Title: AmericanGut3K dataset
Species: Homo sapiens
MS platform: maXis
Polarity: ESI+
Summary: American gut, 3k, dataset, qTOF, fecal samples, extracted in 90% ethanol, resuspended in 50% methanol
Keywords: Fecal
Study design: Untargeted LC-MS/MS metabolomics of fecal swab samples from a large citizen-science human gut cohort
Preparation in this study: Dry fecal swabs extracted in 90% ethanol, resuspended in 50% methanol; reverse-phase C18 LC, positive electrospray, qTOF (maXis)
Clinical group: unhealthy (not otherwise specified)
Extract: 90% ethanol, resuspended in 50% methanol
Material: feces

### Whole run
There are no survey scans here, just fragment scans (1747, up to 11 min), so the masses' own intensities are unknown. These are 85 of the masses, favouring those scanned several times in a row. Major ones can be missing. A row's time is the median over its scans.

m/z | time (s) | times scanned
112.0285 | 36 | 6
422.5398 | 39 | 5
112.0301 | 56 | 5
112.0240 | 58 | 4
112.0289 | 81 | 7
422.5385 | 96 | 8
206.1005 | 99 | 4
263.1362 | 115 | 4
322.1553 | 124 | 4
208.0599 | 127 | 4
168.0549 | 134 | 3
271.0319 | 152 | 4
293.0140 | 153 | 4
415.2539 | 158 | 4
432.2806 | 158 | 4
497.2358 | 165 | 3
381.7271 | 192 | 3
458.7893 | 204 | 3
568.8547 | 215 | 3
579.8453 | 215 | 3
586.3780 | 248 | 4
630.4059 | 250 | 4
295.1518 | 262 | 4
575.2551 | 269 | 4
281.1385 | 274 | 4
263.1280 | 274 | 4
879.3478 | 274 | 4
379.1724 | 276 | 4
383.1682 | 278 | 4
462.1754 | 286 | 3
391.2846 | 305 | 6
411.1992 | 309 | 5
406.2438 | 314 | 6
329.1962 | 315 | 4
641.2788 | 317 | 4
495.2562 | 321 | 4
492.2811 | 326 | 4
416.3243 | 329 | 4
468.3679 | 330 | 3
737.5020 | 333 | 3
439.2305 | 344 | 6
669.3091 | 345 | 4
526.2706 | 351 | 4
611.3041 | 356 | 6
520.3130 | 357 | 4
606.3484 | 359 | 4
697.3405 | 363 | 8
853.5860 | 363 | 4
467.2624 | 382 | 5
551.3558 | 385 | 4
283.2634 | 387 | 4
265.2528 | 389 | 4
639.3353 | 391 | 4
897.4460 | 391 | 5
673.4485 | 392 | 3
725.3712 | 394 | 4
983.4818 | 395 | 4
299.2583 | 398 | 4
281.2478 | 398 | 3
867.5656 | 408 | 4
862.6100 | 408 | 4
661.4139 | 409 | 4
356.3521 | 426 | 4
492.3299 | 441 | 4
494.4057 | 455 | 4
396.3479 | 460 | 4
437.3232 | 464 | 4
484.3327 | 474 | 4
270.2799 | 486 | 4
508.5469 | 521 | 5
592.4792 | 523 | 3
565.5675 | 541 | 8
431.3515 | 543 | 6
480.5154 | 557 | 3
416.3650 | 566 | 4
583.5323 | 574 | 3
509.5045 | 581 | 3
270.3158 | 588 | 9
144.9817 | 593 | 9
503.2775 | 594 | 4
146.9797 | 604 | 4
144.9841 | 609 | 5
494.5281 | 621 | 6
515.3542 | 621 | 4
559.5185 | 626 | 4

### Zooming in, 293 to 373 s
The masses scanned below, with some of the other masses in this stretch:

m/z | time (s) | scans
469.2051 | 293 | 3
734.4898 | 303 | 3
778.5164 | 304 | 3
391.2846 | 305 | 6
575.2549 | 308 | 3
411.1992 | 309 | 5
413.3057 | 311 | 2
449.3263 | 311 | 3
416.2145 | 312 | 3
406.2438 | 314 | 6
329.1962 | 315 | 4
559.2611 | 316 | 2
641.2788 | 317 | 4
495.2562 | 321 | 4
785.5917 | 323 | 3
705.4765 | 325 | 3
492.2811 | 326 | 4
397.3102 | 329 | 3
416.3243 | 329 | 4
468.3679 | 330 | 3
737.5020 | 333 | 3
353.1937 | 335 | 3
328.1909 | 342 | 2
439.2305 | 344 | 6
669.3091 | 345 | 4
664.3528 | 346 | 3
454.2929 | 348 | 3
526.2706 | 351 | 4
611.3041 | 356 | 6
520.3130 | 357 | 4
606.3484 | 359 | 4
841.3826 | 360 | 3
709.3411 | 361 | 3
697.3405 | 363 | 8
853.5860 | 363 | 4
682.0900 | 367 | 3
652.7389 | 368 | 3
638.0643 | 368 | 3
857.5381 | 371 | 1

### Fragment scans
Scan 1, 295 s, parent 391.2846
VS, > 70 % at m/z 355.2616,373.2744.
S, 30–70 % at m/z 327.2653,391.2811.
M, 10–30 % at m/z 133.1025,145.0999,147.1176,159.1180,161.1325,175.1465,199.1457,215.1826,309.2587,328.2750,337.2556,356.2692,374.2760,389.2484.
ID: The ion is C24H39O4+. Confidence 0.98. Likely class: Steroids and steroid derivatives. A better scan would help confirm this.
Annotated peaks:
  145.0999 = C11H13+
  161.1325 = C12H17+
  309.2587 = C23H33+
  328.2750 = C23H36O+•
  355.2616 = C24H35O2+ loss of 2 H2O
  356.2692 = C24H36O2+•
  373.2744 = C24H37O3+ loss of H2O
  391.2811 = C24H39O4+ (precursor)
Ranked candidates for C24H38O4 [M+H]+:
  0.05 CC(CCC(=O)O)C1CCC2C3CC(=O)C4CC(O)CCC4(C)C3CCC12C
  0.04 12-Ketolithocholic acid, CC(CCC(=O)O)C1CCC2C3CCC4CC(O)CCC4(C)C3CC(=O)C12C
  0.04 3beta-Hydroxy-11-oxo-5beta-cholan-24-oic Acid, CC(CCC(=O)O)C1CCC2C3CCC4CC(O)CCC4(C)C3C(=O)CC12C
  0.04 1alpha-Hydroxy-3-oxo-5beta-cholan-24-oic Acid, CC(CCC(=O)O)C1CCC2C3CCC4CC(=O)CC(O)C4(C)C3CCC12C
  0.03 3a,7k-chenodeoxy-cholic-acid, CC(CCC(=O)O)C1CCC2C3C(=O)CC4CC(O)CCC4(C)C3CCC12C
  0.80 other

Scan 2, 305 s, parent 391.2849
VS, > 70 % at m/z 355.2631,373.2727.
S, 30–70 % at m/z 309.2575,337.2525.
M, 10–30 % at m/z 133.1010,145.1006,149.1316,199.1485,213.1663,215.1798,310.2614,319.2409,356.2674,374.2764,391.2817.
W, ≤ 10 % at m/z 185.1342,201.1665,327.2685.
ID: C24H38O4, [M+H]+: 12-Ketolithocholic acid or an isomer (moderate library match). C1CC2C(CC(=O)C3(C)C(C(C)CCC(=O)O)CCC23)C2(C)CCC(O)CC12. Class: Steroids and steroid derivatives.
Annotated peaks:
  145.1006 = C11H13+
  149.1316 = C11H17+
  199.1485 = C15H19+ loss of C9H20O4
  215.1798 = C16H23+ loss of C8H16O4
  309.2575 = C23H33+
  319.2409 = C24H31+
  327.2685 = C23H35O+ loss of CH2O2 + H2O
  337.2525 = C24H33O+ loss of 3 H2O
  355.2631 = C24H35O2+ loss of 2 H2O
  373.2727 = C24H37O3+ loss of H2O
  391.2817 = C24H39O4+ (precursor)

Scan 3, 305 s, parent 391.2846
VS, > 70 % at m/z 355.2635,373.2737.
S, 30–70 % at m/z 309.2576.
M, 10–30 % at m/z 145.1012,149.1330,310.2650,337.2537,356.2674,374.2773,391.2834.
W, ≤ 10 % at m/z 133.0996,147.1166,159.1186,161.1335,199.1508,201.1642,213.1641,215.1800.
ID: C24H38O4, [M+H]+: 12-Ketolithocholic acid or an isomer (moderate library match). CC(CCC(=O)O)C1CCC2C3CCC4CC(O)CCC4(C)C3CC(=O)C12C. Belongs to Lipids and lipid-like molecules / Steroids and steroid derivatives.
Annotated peaks:
  145.1012 = C11H13+
  149.1330 = C11H17+
  201.1642 = C15H21+ loss of C9H18O4
  213.1641 = C16H21+ loss of C8H18O4
  215.1800 = C16H23+ loss of C8H16O4
  309.2576 = C23H33+
  310.2650 = C23H34+•
  337.2537 = C24H33O+ loss of 3 H2O
  355.2635 = C24H35O2+ loss of 2 H2O
  373.2737 = C24H37O3+ loss of H2O
  391.2834 = C24H39O4+ (precursor)

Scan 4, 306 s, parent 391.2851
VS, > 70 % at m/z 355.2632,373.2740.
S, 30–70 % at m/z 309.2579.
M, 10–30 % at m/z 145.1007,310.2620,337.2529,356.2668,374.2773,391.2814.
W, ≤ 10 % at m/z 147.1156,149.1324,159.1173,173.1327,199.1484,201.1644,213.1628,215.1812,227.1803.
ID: [M+H]+ of C24H38O4. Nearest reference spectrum 12-Ketolithocholic acid, CC(CCC(=O)O)C1CCC2C3CCC4CC(O)CCC4(C)C3CC(=O)C12C; the fit is partial, so an isomer is as likely.
Annotated peaks:
  145.1007 = C11H13+
  149.1324 = C11H17+
  199.1484 = C15H19+ loss of C9H20O4
  201.1644 = C15H21+ loss of C9H18O4
  213.1628 = C16H21+ loss of C8H18O4
  227.1803 = C17H23+ loss of C7H16O4
  309.2579 = C23H33+
  337.2529 = C24H33O+ loss of 3 H2O
  355.2632 = C24H35O2+ loss of 2 H2O
  373.2740 = C24H37O3+ loss of H2O
  391.2814 = C24H39O4+ (precursor)

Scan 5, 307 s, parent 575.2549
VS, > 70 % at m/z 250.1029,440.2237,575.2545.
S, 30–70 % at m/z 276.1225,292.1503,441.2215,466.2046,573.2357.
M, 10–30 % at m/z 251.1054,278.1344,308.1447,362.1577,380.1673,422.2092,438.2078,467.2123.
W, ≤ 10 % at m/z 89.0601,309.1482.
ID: para-Hydroxyatorvastatin, CC(C)c1c(C(=O)Nc2ccc(O)cc2)c(-c2ccccc2)c(-c2ccc(F)cc2)n1CCC(O)CC(O)CC(=O)O or a close isomer (C33H35FN2O6, [M+H]+). Confidence 0.92.
Annotated peaks:
  250.1029 = C17H13FN+
  278.1344 = C19H17FN+
  292.1503 = C20H19FN+
  362.1577 = C19H24NO6+
  441.2215 = C30H30FO2+ loss of C3H6N2O4
  466.2046 = C30H27FN2O2+•
  467.2123 = C30H28FN2O2+ loss of C3H8O4
  575.2545 = C33H36FN2O6+ (precursor)
Ranked candidates for C33H35FN2O6 [M+H]+:
  0.40 para-Hydroxyatorvastatin, CC(C)c1c(C(=O)Nc2ccc(O)cc2)c(-c2ccccc2)c(-c2ccc(F)cc2)n1CCC(O)CC(O)CC(=O)O
  0.12 ortho-Hydroxyatorvastatin, CC(C)c1c(C(=O)Nc2ccccc2O)c(-c2ccccc2)c(-c2ccc(F)cc2)n1CCC(O)CC(O)CC(=O)O
  0.48 other

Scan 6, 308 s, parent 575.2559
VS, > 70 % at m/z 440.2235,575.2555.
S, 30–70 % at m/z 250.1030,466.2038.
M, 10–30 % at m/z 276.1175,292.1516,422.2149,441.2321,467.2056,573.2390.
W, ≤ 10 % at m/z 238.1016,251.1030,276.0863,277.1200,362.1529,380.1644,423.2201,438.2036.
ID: para-Hydroxyatorvastatin, CC(C)c1c(C(=O)Nc2ccc(O)cc2)c(-c2ccccc2)c(-c2ccc(F)cc2)n1CCC(O)CC(O)CC(=O)O or a close isomer (C33H35FN2O6, [M+H]+). Confidence 0.94.
Annotated peaks:
  238.1016 = C16H13FN+
  250.1030 = C17H13FN+
  276.1175 = C19H15FN+
  422.2149 = C29H27FN2+•
  438.2036 = C29H28NO3+ loss of C4H8FNO3
  575.2555 = C33H36FN2O6+ (precursor)
Ranked candidates for C33H35FN2O6 [M+H]+:
  0.41 para-Hydroxyatorvastatin, CC(C)c1c(C(=O)Nc2ccc(O)cc2)c(-c2ccccc2)c(-c2ccc(F)cc2)n1CCC(O)CC(O)CC(=O)O
  0.12 ortho-Hydroxyatorvastatin, CC(C)c1c(C(=O)Nc2ccccc2O)c(-c2ccccc2)c(-c2ccc(F)cc2)n1CCC(O)CC(O)CC(=O)O
  0.47 other

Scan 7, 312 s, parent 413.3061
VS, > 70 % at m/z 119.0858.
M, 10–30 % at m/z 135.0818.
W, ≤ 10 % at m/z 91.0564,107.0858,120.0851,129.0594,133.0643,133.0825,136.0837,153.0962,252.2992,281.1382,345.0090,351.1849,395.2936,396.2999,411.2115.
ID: The ion is C27H41O3+. Confidence 0.93.
Annotated peaks:
  107.0858 = C8H11+
  119.0858 = C9H11+
  395.2936 = C27H39O2+ loss of H2O

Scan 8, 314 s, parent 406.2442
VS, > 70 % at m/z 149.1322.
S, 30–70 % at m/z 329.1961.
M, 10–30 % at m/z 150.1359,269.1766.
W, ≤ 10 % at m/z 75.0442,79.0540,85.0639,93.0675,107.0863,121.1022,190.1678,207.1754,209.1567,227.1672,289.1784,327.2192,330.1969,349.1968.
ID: Ion C19H36NO8+, likely [M+NH4]+ of C19H32O8; structure open. Confidence 0.96. Likely class: Carboxylic acids and derivatives.
Annotated peaks:
  75.0442 = C3H7O2+
  79.0540 = C6H7+
  85.0639 = C5H9O+
  107.0863 = C8H11+
  149.1322 = C11H17+
  269.1766 = C18H23NO+•
  329.1961 = C17H29O6+ loss of C2H7NO2

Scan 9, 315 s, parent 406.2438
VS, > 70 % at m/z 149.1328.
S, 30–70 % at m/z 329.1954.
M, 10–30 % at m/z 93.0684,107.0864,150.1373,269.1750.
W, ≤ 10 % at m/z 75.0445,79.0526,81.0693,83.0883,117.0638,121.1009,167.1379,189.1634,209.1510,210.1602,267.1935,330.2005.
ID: Ion C19H36NO8+, likely [M+NH4]+ of C19H32O8; structure open. Confidence 0.96. Likely class: Carboxylic acids and derivatives.
Annotated peaks:
  81.0693 = C6H9+
  121.1009 = C9H13+
  149.1328 = C11H17+
  189.1634 = C14H21+
  267.1935 = C16H27O3+ loss of C3H9NO5
  269.1750 = C15H25O4+ loss of C4H11NO4
  329.1954 = C17H29O6+ loss of C2H7NO2

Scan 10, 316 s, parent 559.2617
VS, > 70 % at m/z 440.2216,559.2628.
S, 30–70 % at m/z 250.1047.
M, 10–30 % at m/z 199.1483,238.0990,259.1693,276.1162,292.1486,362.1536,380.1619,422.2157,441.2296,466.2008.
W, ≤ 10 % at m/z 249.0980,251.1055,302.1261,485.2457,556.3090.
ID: Ion C33H36FN2O5+, likely [M+H]+ of C33H35FN2O5; structure open. Confidence 0.94. Likely class: Pyrroles.
Annotated peaks:
  276.1162 = C19H15FN+
  292.1486 = C20H19FN+
  380.1619 = C26H22NO2+ loss of C7H14FNO3
  422.2157 = C29H27FN2+•
  559.2628 = C33H36FN2O5+ (precursor)

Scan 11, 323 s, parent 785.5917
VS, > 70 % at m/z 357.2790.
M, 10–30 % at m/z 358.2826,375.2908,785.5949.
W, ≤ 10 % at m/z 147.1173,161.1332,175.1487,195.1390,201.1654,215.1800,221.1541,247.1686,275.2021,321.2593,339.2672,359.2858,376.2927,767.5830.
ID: The ion is C48H81O8+. Confidence 1.00. Likely class: Steroids and steroid derivatives.
Annotated peaks:
  339.2672 = C24H35O+
  357.2790 = C24H37O2+
  375.2908 = C24H39O3+
  785.5949 = C48H81O8+ (precursor)

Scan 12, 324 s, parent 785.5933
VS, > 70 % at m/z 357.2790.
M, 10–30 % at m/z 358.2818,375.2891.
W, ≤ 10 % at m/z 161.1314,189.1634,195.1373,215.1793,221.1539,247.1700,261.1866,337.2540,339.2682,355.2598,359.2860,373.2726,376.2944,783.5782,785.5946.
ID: The ion is C48H81O8+. Confidence 1.00. Likely class: Steroids and steroid derivatives.
Annotated peaks:
  247.1700 = C16H23O2+
  339.2682 = C24H35O+
  357.2790 = C24H37O2+
  373.2726 = C24H37O3+
  375.2891 = C24H39O3+
  785.5946 = C48H81O8+ (precursor)

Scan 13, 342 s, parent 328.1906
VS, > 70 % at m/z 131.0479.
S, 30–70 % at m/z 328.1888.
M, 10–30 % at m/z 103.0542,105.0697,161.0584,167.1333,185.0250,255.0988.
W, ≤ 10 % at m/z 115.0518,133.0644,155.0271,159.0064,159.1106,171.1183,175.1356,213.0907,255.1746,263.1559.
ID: The ion is C20H26NO3+. Confidence 0.98.
Annotated peaks:
  103.0542 = C8H7+
  105.0697 = C8H9+
  131.0479 = C9H7O+ loss of C11H19NO2
  133.0644 = C9H9O+ loss of C11H17NO2
  161.0584 = C10H9O2+ loss of C10H17NO
  213.0907 = C14H13O2+ loss of C6H13NO
  255.1746 = C18H23O+ loss of C2H3NO2
  328.1888 = C20H26NO3+ (precursor)

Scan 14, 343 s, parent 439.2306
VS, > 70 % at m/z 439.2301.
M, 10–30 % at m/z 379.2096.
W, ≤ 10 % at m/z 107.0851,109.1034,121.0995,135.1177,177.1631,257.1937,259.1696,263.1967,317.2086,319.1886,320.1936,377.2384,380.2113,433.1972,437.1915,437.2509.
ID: Ion C21H36NaO8+, likely [M+Na]+ of C21H36O8; structure open. Confidence 0.94. Likely class: Carboxylic acids and derivatives.
Annotated peaks:
  107.0851 = C8H11+
  177.1631 = C13H21+
  263.1967 = C15H28NaO2+ loss of C6H8O6
  439.2301 = C21H36NaO8+ (precursor)

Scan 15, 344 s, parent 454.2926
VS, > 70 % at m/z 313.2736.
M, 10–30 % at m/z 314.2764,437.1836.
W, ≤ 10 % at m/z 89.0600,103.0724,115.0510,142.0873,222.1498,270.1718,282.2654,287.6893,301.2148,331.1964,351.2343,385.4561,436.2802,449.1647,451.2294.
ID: lysophosphatidylethanolamine; LPE 16:0; C21H44NO7P; [M+H]+.
Annotated peaks:
  89.0600 = C4H9O2+
  222.1498 = C13H20NO2+
  301.2148 = C20H29O2+
  313.2736 = C19H37O3+ loss of C2H8NO4P
  436.2802 = C21H43NO6P+ loss of H2O

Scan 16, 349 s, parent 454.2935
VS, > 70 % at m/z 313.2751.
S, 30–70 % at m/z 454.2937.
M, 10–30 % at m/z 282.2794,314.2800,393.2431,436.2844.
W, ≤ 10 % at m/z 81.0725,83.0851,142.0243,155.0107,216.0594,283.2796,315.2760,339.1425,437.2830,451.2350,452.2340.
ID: Lipid LPE 16:0 (C21H44NO7P, [M+H]+), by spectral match.
Annotated peaks:
  282.2794 = C18H36NO+ loss of C3H9O6P
  454.2937 = C21H45NO7P+ (precursor)

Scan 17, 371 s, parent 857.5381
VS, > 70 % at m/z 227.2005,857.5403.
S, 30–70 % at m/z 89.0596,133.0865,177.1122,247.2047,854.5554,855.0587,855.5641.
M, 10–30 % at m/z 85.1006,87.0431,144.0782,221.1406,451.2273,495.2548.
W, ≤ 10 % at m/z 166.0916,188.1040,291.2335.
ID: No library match. Formula: undetermined. Low-mass fragments fit 89.0596 C4H9O2+, 87.0431 C4H7O2+, 85.1006 C6H13+.

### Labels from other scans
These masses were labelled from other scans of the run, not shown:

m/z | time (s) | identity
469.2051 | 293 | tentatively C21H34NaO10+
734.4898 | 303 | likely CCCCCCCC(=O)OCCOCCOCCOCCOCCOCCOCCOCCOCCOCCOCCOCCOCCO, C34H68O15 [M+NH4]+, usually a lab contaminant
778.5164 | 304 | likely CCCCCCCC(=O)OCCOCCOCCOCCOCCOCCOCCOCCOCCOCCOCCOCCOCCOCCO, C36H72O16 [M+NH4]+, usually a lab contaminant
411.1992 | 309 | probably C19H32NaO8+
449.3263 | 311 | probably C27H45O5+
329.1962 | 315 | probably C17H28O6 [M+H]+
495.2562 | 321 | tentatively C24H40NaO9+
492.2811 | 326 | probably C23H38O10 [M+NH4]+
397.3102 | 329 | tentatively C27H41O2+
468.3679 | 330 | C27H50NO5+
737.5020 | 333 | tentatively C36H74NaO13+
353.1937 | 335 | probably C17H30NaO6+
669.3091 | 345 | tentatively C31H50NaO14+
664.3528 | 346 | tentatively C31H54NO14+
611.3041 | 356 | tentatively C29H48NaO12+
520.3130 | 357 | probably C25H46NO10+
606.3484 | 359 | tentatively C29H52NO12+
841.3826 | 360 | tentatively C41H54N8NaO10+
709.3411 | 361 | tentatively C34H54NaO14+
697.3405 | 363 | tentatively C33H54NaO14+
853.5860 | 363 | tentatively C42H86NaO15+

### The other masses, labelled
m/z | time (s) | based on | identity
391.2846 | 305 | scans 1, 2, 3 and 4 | tentatively 12-Ketolithocholic acid or an isomer, C24H38O4 [M+H]+
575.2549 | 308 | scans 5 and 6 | para-Hydroxyatorvastatin or an isomer, C33H35FN2O6 [M+H]+
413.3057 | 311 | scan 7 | C27H41O3+
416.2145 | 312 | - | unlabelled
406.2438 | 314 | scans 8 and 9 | probably C19H32O8 [M+NH4]+
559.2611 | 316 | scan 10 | probably C33H35FN2O5 [M+H]+
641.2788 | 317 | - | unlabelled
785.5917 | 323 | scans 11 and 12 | C48H81O8+
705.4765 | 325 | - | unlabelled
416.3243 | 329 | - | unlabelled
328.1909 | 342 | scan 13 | C20H26NO3+
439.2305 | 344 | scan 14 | probably C21H36O8 [M+Na]+
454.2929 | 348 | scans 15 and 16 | LPE 16:0, C21H44NO7P [M+H]+
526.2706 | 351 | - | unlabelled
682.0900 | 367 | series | likely a PEG-type polymer or detergent, in a series with steps of C2H4O
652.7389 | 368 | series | likely a PEG-type polymer or detergent, in a series with steps of C2H4O
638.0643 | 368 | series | likely a PEG-type polymer or detergent, in a series with steps of C2H4O
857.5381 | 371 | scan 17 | unlabelled